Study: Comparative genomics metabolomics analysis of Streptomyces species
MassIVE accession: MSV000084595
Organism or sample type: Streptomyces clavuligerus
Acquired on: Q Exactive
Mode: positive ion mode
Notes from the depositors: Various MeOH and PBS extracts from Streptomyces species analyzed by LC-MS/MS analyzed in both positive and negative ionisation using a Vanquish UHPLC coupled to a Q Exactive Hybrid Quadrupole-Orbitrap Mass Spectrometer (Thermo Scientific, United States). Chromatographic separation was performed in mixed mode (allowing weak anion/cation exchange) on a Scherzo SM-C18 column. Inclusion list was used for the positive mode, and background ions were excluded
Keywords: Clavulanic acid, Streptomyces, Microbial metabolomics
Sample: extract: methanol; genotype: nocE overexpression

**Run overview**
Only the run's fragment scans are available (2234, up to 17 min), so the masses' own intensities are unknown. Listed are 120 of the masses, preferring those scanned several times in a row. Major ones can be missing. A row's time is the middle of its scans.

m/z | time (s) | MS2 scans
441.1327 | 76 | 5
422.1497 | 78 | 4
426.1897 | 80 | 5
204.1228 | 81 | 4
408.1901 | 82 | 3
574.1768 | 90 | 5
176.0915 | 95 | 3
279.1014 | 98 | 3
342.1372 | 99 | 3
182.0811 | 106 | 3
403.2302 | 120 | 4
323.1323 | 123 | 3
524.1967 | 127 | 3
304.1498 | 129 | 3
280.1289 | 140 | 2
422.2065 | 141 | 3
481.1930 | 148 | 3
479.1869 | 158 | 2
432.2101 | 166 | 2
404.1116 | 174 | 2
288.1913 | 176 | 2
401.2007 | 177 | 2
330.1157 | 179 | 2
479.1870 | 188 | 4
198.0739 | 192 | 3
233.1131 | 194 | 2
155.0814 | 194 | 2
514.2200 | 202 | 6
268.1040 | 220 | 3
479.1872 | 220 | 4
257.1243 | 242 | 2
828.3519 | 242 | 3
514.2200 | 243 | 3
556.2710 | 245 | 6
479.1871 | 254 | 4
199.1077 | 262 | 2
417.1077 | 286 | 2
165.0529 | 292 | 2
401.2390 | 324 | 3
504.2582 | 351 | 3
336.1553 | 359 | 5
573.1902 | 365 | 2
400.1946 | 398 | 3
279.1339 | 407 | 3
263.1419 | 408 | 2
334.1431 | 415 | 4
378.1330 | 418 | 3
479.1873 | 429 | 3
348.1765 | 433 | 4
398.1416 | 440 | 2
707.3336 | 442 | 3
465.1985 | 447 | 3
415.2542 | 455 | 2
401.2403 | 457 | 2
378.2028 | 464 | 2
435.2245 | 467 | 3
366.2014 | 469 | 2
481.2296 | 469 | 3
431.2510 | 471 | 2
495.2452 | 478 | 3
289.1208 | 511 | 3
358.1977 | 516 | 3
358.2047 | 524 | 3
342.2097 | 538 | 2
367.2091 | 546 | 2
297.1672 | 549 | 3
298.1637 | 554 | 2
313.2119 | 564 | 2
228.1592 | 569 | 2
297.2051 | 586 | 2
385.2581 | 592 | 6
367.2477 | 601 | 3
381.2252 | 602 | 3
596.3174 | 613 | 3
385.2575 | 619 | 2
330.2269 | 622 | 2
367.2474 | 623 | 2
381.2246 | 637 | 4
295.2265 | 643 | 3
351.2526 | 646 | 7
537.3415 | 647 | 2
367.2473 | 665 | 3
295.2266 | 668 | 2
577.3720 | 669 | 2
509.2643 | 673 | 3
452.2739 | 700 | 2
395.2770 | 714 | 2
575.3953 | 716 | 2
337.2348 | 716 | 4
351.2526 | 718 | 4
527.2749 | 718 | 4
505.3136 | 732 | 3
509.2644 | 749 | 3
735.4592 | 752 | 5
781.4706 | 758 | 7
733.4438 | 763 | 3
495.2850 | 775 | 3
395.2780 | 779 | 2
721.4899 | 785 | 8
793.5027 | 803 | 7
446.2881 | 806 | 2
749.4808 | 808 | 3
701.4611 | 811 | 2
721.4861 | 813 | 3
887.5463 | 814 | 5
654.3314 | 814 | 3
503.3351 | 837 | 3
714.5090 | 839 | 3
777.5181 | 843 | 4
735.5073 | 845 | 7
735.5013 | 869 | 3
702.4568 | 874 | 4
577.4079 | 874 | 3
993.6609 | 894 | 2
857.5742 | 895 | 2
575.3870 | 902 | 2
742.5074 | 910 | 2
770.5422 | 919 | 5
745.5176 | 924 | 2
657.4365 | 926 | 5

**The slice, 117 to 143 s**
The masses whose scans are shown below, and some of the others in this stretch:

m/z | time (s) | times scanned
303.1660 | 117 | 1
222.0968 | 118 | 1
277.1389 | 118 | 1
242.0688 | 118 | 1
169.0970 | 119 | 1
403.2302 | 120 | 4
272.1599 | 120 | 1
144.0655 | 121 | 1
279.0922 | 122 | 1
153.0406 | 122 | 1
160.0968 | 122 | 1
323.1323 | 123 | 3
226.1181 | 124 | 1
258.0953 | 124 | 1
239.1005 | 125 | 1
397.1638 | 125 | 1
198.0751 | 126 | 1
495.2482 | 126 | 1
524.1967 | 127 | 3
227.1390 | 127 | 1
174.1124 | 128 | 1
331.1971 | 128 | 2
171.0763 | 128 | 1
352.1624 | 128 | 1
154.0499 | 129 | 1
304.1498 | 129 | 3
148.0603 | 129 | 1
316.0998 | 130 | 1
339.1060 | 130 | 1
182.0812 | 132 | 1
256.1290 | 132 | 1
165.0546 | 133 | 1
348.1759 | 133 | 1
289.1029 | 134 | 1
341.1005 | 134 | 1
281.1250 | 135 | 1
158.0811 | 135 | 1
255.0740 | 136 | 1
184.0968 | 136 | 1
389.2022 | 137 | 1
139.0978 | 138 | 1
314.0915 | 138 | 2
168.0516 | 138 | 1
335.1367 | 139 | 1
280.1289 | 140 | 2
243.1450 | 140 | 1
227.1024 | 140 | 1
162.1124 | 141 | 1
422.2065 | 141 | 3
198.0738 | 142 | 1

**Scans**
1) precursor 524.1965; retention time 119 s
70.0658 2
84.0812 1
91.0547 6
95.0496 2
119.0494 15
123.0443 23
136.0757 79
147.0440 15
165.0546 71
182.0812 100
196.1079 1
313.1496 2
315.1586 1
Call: Level 4: C21H34NO14+.
Peaks: m/z 91.0547 C7H7+; m/z 119.0494 C8H7O+; m/z 123.0443 C7H7O2+; m/z 147.0440 C9H7O2+; m/z 165.0546 C9H9O3+; m/z 182.0812 C9H12NO3+

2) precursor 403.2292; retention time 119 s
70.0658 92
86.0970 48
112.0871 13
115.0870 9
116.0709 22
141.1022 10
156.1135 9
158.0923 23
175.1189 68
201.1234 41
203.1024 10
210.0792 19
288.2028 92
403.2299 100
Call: Tentatively aspartylleucylarginine, CC(C)CC(NC(=O)C(N)CC(=O)O)C(=O)NC(CCCN=C(N)N)C(=O)O or a related isomer (C16H30N6O6, [M+H]+). Likely class: Polypeptides.
Peaks: m/z 70.0658 C4H8N+; m/z 86.0970 C5H12N+; m/z 112.0871 C5H10N3+; m/z 115.0870 C5H11N2O+; m/z 116.0709 C5H10NO2+; m/z 141.1022 C7H13N2O+; m/z 156.1135 C7H14N3O+; m/z 158.0923 C6H12N3O2+; m/z 175.1189 C6H15N4O2+; m/z 201.1234 C9H17N2O3+; m/z 203.1024 C8H15N2O4+; m/z 210.0792 C13H10N2O+•; m/z 288.2028 C12H26N5O3+; m/z 403.2299 C16H31N6O6+ precursor
Candidates for C16H30N6O6 [M+H]+, with the chance of each: 29% aspartylleucylarginine, CC(C)CC(NC(=O)C(N)CC(=O)O)C(=O)NC(CCCN=C(N)N)C(=O)O; 10% Asp-Ile-Arg, CCC(C)C(NC(=O)C(N)CC(=O)O)C(=O)NC(CCCN=C(N)N)C(=O)O; 61% not listed

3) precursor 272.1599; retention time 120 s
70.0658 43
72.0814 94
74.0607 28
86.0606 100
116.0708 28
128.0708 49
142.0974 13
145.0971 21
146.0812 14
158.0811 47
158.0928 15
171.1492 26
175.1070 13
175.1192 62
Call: Best ion formula, uncertain: C12H22N3O4+.
Peaks: m/z 70.0658 C4H8N+; m/z 72.0814 C4H10N+; m/z 74.0607 C3H8NO+; m/z 86.0606 C4H8NO+; m/z 116.0708 C5H10NO2+; m/z 128.0708 C6H10NO2+; m/z 142.0974 C6H12N3O+; m/z 145.0971 C6H13N2O2+; m/z 146.0812 C6H12NO3+; m/z 158.0811 C7H12NO3+; m/z 158.0928 C6H12N3O2+; m/z 171.1492 C9H19N2O+; m/z 175.1070 C7H15N2O3+ (loss of C5H7NO)

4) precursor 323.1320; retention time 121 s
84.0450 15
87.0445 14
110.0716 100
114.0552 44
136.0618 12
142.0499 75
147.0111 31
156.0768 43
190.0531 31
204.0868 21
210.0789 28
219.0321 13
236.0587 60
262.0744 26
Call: By mass alone: 156.0768 C6H10N3O2+, 142.0499 C6H8NO3+, 136.0618 C5H6N5+, 114.0552 C5H8NO2+, 110.0716 C5H8N3+, 87.0445 C4H7O2+, 84.0450 C4H6NO+. Formula: undetermined. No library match.

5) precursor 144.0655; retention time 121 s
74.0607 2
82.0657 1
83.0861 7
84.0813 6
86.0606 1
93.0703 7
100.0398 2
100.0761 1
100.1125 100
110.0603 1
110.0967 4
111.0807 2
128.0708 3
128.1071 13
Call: Composition C6H10NO3+; not identified further. This scan alone may not settle the call. Much of the strong signal is not assigned to this ion.

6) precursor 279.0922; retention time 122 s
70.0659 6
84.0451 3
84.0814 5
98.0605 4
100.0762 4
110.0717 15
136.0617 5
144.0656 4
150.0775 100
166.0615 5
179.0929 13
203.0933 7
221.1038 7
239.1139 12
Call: By mass alone: 110.0717 C5H8N3+, 70.0659 C4H8N+. Formula: undetermined. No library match.

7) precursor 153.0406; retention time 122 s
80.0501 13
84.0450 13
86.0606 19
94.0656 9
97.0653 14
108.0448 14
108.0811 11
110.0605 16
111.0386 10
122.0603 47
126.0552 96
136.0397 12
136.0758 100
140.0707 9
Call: Best ion formula, uncertain: C5H5N4O2+. This scan alone may not settle the call. Much of the strong signal is not assigned to this ion.

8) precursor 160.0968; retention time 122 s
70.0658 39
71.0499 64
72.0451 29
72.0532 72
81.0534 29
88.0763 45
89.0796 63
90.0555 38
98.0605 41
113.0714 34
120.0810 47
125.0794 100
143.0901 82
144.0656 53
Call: C7H14NO3+; most likely C7H13NO3 as [M+H]+. No structure assigned. Much of the strong signal is not assigned to this ion.

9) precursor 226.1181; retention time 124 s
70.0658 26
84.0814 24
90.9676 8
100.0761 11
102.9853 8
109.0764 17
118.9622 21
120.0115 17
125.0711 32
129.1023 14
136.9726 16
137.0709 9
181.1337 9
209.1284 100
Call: Best ion formula, uncertain: C10H16N3O3+. This spectrum alone may not be enough to confirm it.

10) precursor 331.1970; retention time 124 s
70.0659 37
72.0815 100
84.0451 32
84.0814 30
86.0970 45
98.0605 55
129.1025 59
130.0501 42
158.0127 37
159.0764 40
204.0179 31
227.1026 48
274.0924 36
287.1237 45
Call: Best ion formula, uncertain: C14H27N4O5+. This scan alone may not settle the call.
Peaks: m/z 70.0659 C4H8N+; m/z 72.0815 C4H10N+; m/z 84.0451 C4H6NO+; m/z 84.0814 C5H10N+; m/z 86.0970 C5H12N+; m/z 98.0605 C5H8NO+; m/z 129.1025 C6H13N2O+; m/z 130.0501 C5H8NO3+; m/z 159.0764 C6H11N2O3+; m/z 227.1026 C10H15N2O4+

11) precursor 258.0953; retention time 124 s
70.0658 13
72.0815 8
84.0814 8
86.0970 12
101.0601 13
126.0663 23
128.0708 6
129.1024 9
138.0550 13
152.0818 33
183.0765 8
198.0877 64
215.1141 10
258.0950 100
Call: Best ion formula, uncertain: C9H17NNaO6+. This scan alone may not settle the call.

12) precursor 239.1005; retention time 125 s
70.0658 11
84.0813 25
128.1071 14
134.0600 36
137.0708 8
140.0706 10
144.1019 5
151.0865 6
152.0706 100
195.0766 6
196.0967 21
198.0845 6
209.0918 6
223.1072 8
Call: Best ion formula, uncertain: C9H16N2NaO4+. This scan alone may not settle the call.
Peaks: m/z 70.0658 C4H8N+; m/z 84.0813 C5H10N+; m/z 128.1071 C7H14NO+; m/z 134.0600 C8H8NO+; m/z 137.0708 C7H9N2O+; m/z 140.0706 C7H10NO2+ (loss of C2H6NNaO2); m/z 144.1019 C7H14NO2+ (loss of C2H2NNaO2); m/z 151.0865 C8H11N2O+; m/z 152.0706 C8H10NO2+
Candidates for C9H16N2O4 [M+Na]+, with the chance of each: 7% 2,5-Bis(acetylamino)pentanoic acid, CC(=O)NCCCC(NC(C)=O)C(=O)O; 7% CC(CC(N)=O)N1CC(O)CC1C(=O)O; 86% not listed

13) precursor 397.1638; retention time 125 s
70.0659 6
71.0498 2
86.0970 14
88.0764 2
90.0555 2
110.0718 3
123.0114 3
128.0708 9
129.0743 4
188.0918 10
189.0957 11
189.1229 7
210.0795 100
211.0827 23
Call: By mass alone: 128.0708 C6H10NO2+, 86.0970 C5H12N+, 70.0659 C4H8N+. Formula: undetermined. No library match.

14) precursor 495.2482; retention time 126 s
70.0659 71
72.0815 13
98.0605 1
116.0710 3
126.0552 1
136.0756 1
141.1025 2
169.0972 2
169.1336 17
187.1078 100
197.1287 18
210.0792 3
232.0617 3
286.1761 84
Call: By mass alone: 169.1336 C9H17N2O+, 72.0815 C4H10N+, 70.0659 C4H8N+. Formula: undetermined. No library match.

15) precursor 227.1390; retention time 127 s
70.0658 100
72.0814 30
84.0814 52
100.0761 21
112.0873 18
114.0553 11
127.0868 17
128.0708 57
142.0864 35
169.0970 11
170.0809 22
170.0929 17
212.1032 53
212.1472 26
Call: C11H19N2O3+; most likely C11H18N2O3 as [M+H]+. No structure assigned. Likely class: Carboxylic acids and derivatives.
Peaks: m/z 70.0658 C4H8N+; m/z 72.0814 C4H10N+; m/z 84.0814 C5H10N+; m/z 100.0761 C5H10NO+; m/z 114.0553 C5H8NO2+; m/z 127.0868 C6H11N2O+; m/z 128.0708 C6H10NO2+ (loss of C5H9NO); m/z 142.0864 C7H12NO2+ (loss of C4H7NO); m/z 169.0970 C8H13N2O2+ (loss of C3H6O); m/z 170.0809 C8H12NO3+ (loss of C3H7N)

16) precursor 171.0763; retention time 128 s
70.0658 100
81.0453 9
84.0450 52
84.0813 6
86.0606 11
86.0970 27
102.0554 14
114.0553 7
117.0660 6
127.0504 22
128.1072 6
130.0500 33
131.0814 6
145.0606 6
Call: Composition C7H11N2O3+; not identified further.
Peaks: m/z 70.0658 C4H8N+; m/z 81.0453 C4H5N2+ (loss of C3H6O3); m/z 84.0450 C4H6NO+ (loss of C3H5NO2); m/z 84.0813 C5H10N+ (loss of C2HNO3); m/z 86.0606 C4H8NO+ (loss of C3H3NO2); m/z 102.0554 C4H8NO2+ (loss of C3H3NO); m/z 114.0553 C5H8NO2+ (loss of C2H3NO); m/z 117.0660 C4H9N2O2+ (loss of C3H2O); m/z 127.0504 C5H7N2O2+ (loss of C2H4O); m/z 130.0500 C5H8NO3+ (loss of C2H3N); m/z 145.0606 C5H9N2O3+ (loss of C2H2)

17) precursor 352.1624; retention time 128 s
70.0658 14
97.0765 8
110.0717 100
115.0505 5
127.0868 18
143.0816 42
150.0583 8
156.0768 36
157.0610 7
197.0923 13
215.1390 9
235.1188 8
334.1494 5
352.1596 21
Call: Best ion formula, uncertain: C15H22N5O5+.
Peaks: m/z 70.0658 C4H8N+; m/z 97.0765 C5H9N2+; m/z 110.0717 C5H8N3+; m/z 115.0505 C4H7N2O2+; m/z 127.0868 C6H11N2O+; m/z 143.0816 C6H11N2O2+; m/z 156.0768 C6H10N3O2+; m/z 157.0610 C6H9N2O3+; m/z 197.0923 C9H13N2O3+; m/z 215.1390 C10H19N2O3+; m/z 235.1188 C11H15N4O2+; m/z 352.1596 C15H22N5O5+ precursor
Candidates for C15H23N5O6 [M+H-H2O]+, with the chance of each: 20% CC(C)C(NC(=O)C(N)CC(=O)O)C(=O)NC(Cc1cnc[nH]1)C(=O)O; 80% not listed

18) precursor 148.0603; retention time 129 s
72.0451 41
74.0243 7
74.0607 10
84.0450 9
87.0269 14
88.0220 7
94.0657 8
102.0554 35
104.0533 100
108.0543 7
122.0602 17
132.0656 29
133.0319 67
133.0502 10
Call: Best ion formula, uncertain: C5H10NO4+. Possibly formed in the source. Much of the strong signal is not assigned to this ion.

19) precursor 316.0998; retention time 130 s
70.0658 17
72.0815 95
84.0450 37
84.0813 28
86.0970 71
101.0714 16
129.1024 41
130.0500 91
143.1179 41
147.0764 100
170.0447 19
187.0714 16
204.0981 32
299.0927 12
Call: Best ion formula, uncertain: C11H19NNaO8+.
Peaks: m/z 70.0658 C4H8N+; m/z 72.0815 C4H10N+; m/z 84.0450 C4H6NO+; m/z 84.0813 C5H10N+; m/z 86.0970 C5H12N+; m/z 130.0500 C5H8NO3+; m/z 170.0447 C7H8NO4+
Candidates for C11H19NO8 [M+Na]+, with the chance of each: 26% N-Acetylmuramic Acid, CC(=O)NC1C(O)OC(CO)C(O)C1OC(C)C(=O)O; 3% CC(=O)N(C(=O)C(C)O)C1C(O)OC(CO)C(O)C1O (in silico); 71% not listed

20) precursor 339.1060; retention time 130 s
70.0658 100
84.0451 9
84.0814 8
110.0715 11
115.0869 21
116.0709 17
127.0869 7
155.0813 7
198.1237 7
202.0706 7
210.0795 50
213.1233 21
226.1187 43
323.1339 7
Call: By mass alone: 127.0869 C6H11N2O+, 116.0709 C5H10NO2+, 115.0869 C5H11N2O+, 110.0715 C5H8N3+, 84.0814 C5H10N+, 84.0451 C4H6NO+, 70.0658 C4H8N+. Ranked ion formulas (unconfirmed): C10H20N4O7P+ 0.16. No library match.

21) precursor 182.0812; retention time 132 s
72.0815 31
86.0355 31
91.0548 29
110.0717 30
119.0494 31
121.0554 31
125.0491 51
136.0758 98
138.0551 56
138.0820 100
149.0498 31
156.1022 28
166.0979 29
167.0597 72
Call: C9H12NO3+; most likely C9H11NO3 as [M+H]+. No structure assigned.

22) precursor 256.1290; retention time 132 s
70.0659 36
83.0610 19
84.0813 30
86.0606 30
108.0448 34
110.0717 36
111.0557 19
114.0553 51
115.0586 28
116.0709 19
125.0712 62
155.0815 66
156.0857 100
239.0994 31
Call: Best ion formula, uncertain: C11H18N3O4+.
Peaks: m/z 70.0659 C4H8N+; m/z 83.0610 C4H7N2+; m/z 84.0813 C5H10N+; m/z 86.0606 C4H8NO+; m/z 108.0448 C6H6NO+; m/z 110.0717 C5H8N3+; m/z 111.0557 C5H7N2O+; m/z 114.0553 C5H8NO2+; m/z 116.0709 C5H10NO2+; m/z 125.0712 C6H9N2O+; m/z 155.0815 C7H11N2O2+

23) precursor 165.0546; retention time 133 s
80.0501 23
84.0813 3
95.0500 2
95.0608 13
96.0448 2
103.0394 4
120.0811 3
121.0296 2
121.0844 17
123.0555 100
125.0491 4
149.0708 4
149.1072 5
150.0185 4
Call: Best ion formula, uncertain: C9H9O3+. This scan alone may not settle the call. Much of the strong signal is not assigned to this ion.

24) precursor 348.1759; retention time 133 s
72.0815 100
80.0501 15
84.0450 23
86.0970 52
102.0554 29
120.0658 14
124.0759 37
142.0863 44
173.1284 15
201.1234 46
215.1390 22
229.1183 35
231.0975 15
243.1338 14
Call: C14H26N3O7+; most likely C14H25N3O7 as [M+H]+. No structure assigned. Likely class: Polypeptides.
Peaks: m/z 72.0815 C4H10N+; m/z 80.0501 C5H6N+; m/z 84.0450 C4H6NO+; m/z 86.0970 C5H12N+; m/z 102.0554 C4H8NO2+; m/z 120.0658 C4H10NO3+; m/z 124.0759 C7H10NO+; m/z 142.0863 C7H12NO2+; m/z 173.1284 C8H17N2O2+; m/z 201.1234 C9H17N2O3+; m/z 215.1390 C10H19N2O3+; m/z 229.1183 C10H17N2O4+; m/z 231.0975 C9H15N2O5+; m/z 243.1338 C11H19N2O4+

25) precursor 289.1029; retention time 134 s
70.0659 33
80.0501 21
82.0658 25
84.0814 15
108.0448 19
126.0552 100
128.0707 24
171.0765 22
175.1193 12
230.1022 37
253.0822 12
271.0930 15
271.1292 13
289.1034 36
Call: C11H17N2O7+; most likely C11H16N2O7 as [M+H]+. No structure assigned. Likely class: Carboxylic acids and derivatives.
Peaks: m/z 70.0659 C4H8N+; m/z 80.0501 C5H6N+; m/z 82.0658 C5H8N+; m/z 84.0814 C5H10N+; m/z 108.0448 C6H6NO+; m/z 126.0552 C6H8NO2+; m/z 128.0707 C6H10NO2+; m/z 171.0765 C7H11N2O3+; m/z 230.1022 C10H16NO5+ (loss of CHNO2); m/z 253.0822 C11H13N2O5+ (loss of 2 H2O); m/z 271.0930 C11H15N2O6+ (loss of H2O); m/z 289.1034 C11H17N2O7+ precursor

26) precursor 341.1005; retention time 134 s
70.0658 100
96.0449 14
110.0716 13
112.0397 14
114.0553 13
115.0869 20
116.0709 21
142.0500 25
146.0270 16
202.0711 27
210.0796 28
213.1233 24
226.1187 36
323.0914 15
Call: Precursor loses H2O to 323.0914. By mass alone: 142.0500 C6H8NO3+, 116.0709 C5H10NO2+, 115.0869 C5H11N2O+, 114.0553 C5H8NO2+, 112.0397 C5H6NO2+, 110.0716 C5H8N3+, 96.0449 C5H6NO+, 70.0658 C4H8N+. Ranked ion formulas (unconfirmed): C13H18N4O5P+ 0.09. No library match.

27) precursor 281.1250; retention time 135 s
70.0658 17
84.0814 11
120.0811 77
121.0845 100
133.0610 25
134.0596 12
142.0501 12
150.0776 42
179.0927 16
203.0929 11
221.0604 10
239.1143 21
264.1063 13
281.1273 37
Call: Precursor loses C2H2O to 239.1143. By mass alone: 150.0776 C6H8N5+, 142.0501 C6H8NO3+, 120.0811 C8H10N+, 84.0814 C5H10N+, 70.0658 C4H8N+. Formula: undetermined. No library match.

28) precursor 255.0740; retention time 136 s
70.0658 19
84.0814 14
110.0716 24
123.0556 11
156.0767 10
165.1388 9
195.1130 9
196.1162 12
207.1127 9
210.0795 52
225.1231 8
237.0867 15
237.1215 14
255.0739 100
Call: By mass alone: 156.0767 C6H10N3O2+, 123.0556 C6H7N2O+, 110.0716 C5H8N3+, 84.0814 C5H10N+, 70.0658 C4H8N+. Formula: undetermined. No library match.

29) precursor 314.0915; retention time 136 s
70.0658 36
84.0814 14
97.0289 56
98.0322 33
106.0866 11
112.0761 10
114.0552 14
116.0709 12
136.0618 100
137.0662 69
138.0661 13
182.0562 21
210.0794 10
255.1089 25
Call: Tentatively 5'-Deoxy-5'-(methylsulfinyl)adenosine, C[S+]([O-])CC1OC(n2cnc3c(N)ncnc32)C(O)C1O or a related isomer (C11H15N5O4S, [M+H]+). Likely class: 5'-deoxyribonucleosides.
Peaks: m/z 70.0658 C4H8N+; m/z 84.0814 C5H10N+; m/z 97.0289 C5H5O2+; m/z 106.0866 C4H12NO2+; m/z 112.0761 C6H10NO+; m/z 114.0552 C5H8NO2+; m/z 116.0709 C5H10NO2+; m/z 136.0618 C5H6N5+; m/z 182.0562 C7H8N3O3+; m/z 255.1089 C10H15N4O4+ (loss of CHNS)
Candidates for C11H15N5O4S [M+H]+, with the chance of each: 33% 5'-Deoxy-5'-(methylsulfinyl)adenosine, C[S+]([O-])CC1OC(n2cnc3c(N)ncnc32)C(O)C1O; 67% not listed

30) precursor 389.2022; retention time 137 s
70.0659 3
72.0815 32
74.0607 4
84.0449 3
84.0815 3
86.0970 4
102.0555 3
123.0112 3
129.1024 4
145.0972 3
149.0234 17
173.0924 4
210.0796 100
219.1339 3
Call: Best ion formula, uncertain: C16H29N4O7+. Another ion of the same compound would help confirm this.
Peaks: m/z 72.0815 C4H10N+; m/z 74.0607 C3H8NO+; m/z 86.0970 C5H12N+; m/z 129.1024 C6H13N2O+; m/z 149.0234 C8H5O3+; m/z 173.0924 C7H13N2O3+; m/z 210.0796 C13H10N2O+•

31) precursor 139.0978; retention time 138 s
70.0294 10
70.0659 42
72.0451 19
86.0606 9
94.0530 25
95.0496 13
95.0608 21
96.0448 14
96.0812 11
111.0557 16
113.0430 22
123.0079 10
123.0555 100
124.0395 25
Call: Composition C6H11N4+; not identified further. This scan alone may not settle the call. Much of the strong signal is not assigned to this ion.

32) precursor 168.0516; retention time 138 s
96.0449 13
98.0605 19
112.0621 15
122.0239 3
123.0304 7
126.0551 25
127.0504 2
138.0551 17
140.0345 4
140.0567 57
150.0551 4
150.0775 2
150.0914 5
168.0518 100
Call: C5H6N5O2+; most likely C5H5N5O2 as [M+H]+. No structure assigned.
Peaks: m/z 123.0304 C4H3N4O+ (loss of CH3NO); m/z 168.0518 C5H6N5O2+ precursor
Candidates for C5H5N5O2 [M+H]+, with the chance of each: 14% 8-Hydroxy-guanine, Nc1nc(=O)c2[nH]c(=O)[nH]c2[nH]1; 86% not listed

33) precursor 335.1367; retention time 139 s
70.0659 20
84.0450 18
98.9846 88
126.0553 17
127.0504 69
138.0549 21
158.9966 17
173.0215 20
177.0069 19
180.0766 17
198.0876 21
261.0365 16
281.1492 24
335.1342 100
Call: By mass alone: 138.0549 C7H8NO2+, 127.0504 C5H7N2O2+, 126.0553 C6H8NO2+, 84.0450 C4H6NO+, 70.0659 C4H8N+. Formula: undetermined. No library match.

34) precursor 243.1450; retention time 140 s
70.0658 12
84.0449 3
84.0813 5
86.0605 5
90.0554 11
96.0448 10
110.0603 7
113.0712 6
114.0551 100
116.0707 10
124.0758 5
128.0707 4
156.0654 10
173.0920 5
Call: Best ion formula, uncertain: C10H19N4O3+. This scan alone may not settle the call.
Peaks: m/z 70.0658 C4H8N+; m/z 84.0813 C5H10N+; m/z 86.0605 C4H8NO+; m/z 90.0554 C3H8NO2+; m/z 96.0448 C5H6NO+; m/z 110.0603 C6H8NO+; m/z 113.0712 C5H9N2O+; m/z 114.0551 C5H8NO2+; m/z 116.0707 C5H10NO2+; m/z 124.0758 C7H10NO+; m/z 156.0654 C7H10NO3+ (loss of C3H9N3); m/z 173.0920 C7H13N2O3+ (loss of C3H6N2)

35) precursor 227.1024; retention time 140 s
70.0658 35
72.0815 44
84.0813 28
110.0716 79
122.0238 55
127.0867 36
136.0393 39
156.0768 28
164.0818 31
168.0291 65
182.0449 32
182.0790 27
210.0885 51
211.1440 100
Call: Composition C10H15N2O4+; not identified further. This scan alone may not settle the call.
Peaks: m/z 70.0658 C4H8N+; m/z 72.0815 C4H10N+; m/z 84.0813 C5H10N+; m/z 122.0238 C6H4NO2+; m/z 127.0867 C6H11N2O+; m/z 136.0393 C7H6NO2+ (loss of C3H9NO2); m/z 168.0291 C7H6NO4+ (loss of C3H9N); m/z 182.0449 C8H8NO4+ (loss of C2H7N)

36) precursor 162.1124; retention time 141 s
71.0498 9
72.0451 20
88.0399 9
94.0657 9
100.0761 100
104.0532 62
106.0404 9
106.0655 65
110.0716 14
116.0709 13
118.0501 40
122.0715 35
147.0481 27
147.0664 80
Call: Composition C7H16NO3+; not identified further.

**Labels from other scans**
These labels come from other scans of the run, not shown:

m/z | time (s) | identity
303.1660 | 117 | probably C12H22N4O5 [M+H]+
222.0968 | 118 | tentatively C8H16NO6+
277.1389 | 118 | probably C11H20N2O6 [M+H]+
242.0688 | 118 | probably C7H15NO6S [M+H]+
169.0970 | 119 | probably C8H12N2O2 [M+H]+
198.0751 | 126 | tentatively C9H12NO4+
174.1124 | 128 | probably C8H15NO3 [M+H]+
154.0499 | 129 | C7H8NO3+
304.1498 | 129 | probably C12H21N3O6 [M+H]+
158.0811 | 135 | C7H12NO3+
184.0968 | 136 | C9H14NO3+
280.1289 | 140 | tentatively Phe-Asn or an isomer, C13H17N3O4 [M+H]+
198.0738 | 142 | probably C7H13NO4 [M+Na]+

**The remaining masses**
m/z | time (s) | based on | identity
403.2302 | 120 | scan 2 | tentatively aspartylleucylarginine or an isomer, C16H30N6O6 [M+H]+
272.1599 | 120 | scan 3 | tentatively C12H22N3O4+
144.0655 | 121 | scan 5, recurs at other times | probably C6H10NO3+ (the spectrum may be mixed) (perhaps background, or a peak's tail)
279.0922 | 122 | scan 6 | unknown
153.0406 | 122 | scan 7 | tentatively C5H5N4O2+ (the spectrum may be mixed)
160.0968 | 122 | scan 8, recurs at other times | probably C7H13NO3 [M+H]+ (the spectrum may be mixed) (perhaps background, or a peak's tail)
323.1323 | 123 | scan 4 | unknown
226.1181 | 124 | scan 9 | tentatively C10H16N3O3+
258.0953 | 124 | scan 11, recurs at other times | tentatively C9H17NNaO6+ (perhaps background, or a peak's tail)
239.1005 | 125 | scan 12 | tentatively C9H16N2NaO4+
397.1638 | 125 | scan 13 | unknown
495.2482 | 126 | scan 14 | unknown
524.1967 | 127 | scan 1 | C21H34NO14+
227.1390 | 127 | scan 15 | probably C11H18N2O3 [M+H]+
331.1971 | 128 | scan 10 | tentatively C14H27N4O5+
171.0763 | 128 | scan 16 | C7H11N2O3+
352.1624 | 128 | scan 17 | tentatively C15H22N5O5+
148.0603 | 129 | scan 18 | tentatively C5H10NO4+ (the spectrum may be mixed)
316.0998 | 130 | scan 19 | tentatively C11H19NNaO8+
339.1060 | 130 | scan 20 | unknown
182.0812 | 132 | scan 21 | probably C9H11NO3 [M+H]+
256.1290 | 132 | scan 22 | tentatively C11H18N3O4+
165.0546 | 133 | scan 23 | tentatively C9H9O3+ (the spectrum may be mixed)
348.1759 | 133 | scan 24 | probably C14H25N3O7 [M+H]+
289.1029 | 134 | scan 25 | probably C11H16N2O7 [M+H]+
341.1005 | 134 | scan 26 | unknown
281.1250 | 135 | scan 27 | unknown
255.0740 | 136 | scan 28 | unknown
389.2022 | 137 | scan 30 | tentatively C16H29N4O7+
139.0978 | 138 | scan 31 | probably C6H11N4+ (the spectrum may be mixed)
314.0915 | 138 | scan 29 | tentatively 5'-Deoxy-5'-(methylsulfinyl)adenosine or an isomer, C11H15N5O4S [M+H]+
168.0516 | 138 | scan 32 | probably C5H5N5O2 [M+H]+
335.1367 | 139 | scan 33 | unknown
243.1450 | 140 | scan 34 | tentatively C10H19N4O3+
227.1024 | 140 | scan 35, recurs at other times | probably C10H15N2O4+ (perhaps background, or a peak's tail)
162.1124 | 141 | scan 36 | probably C7H16NO3+
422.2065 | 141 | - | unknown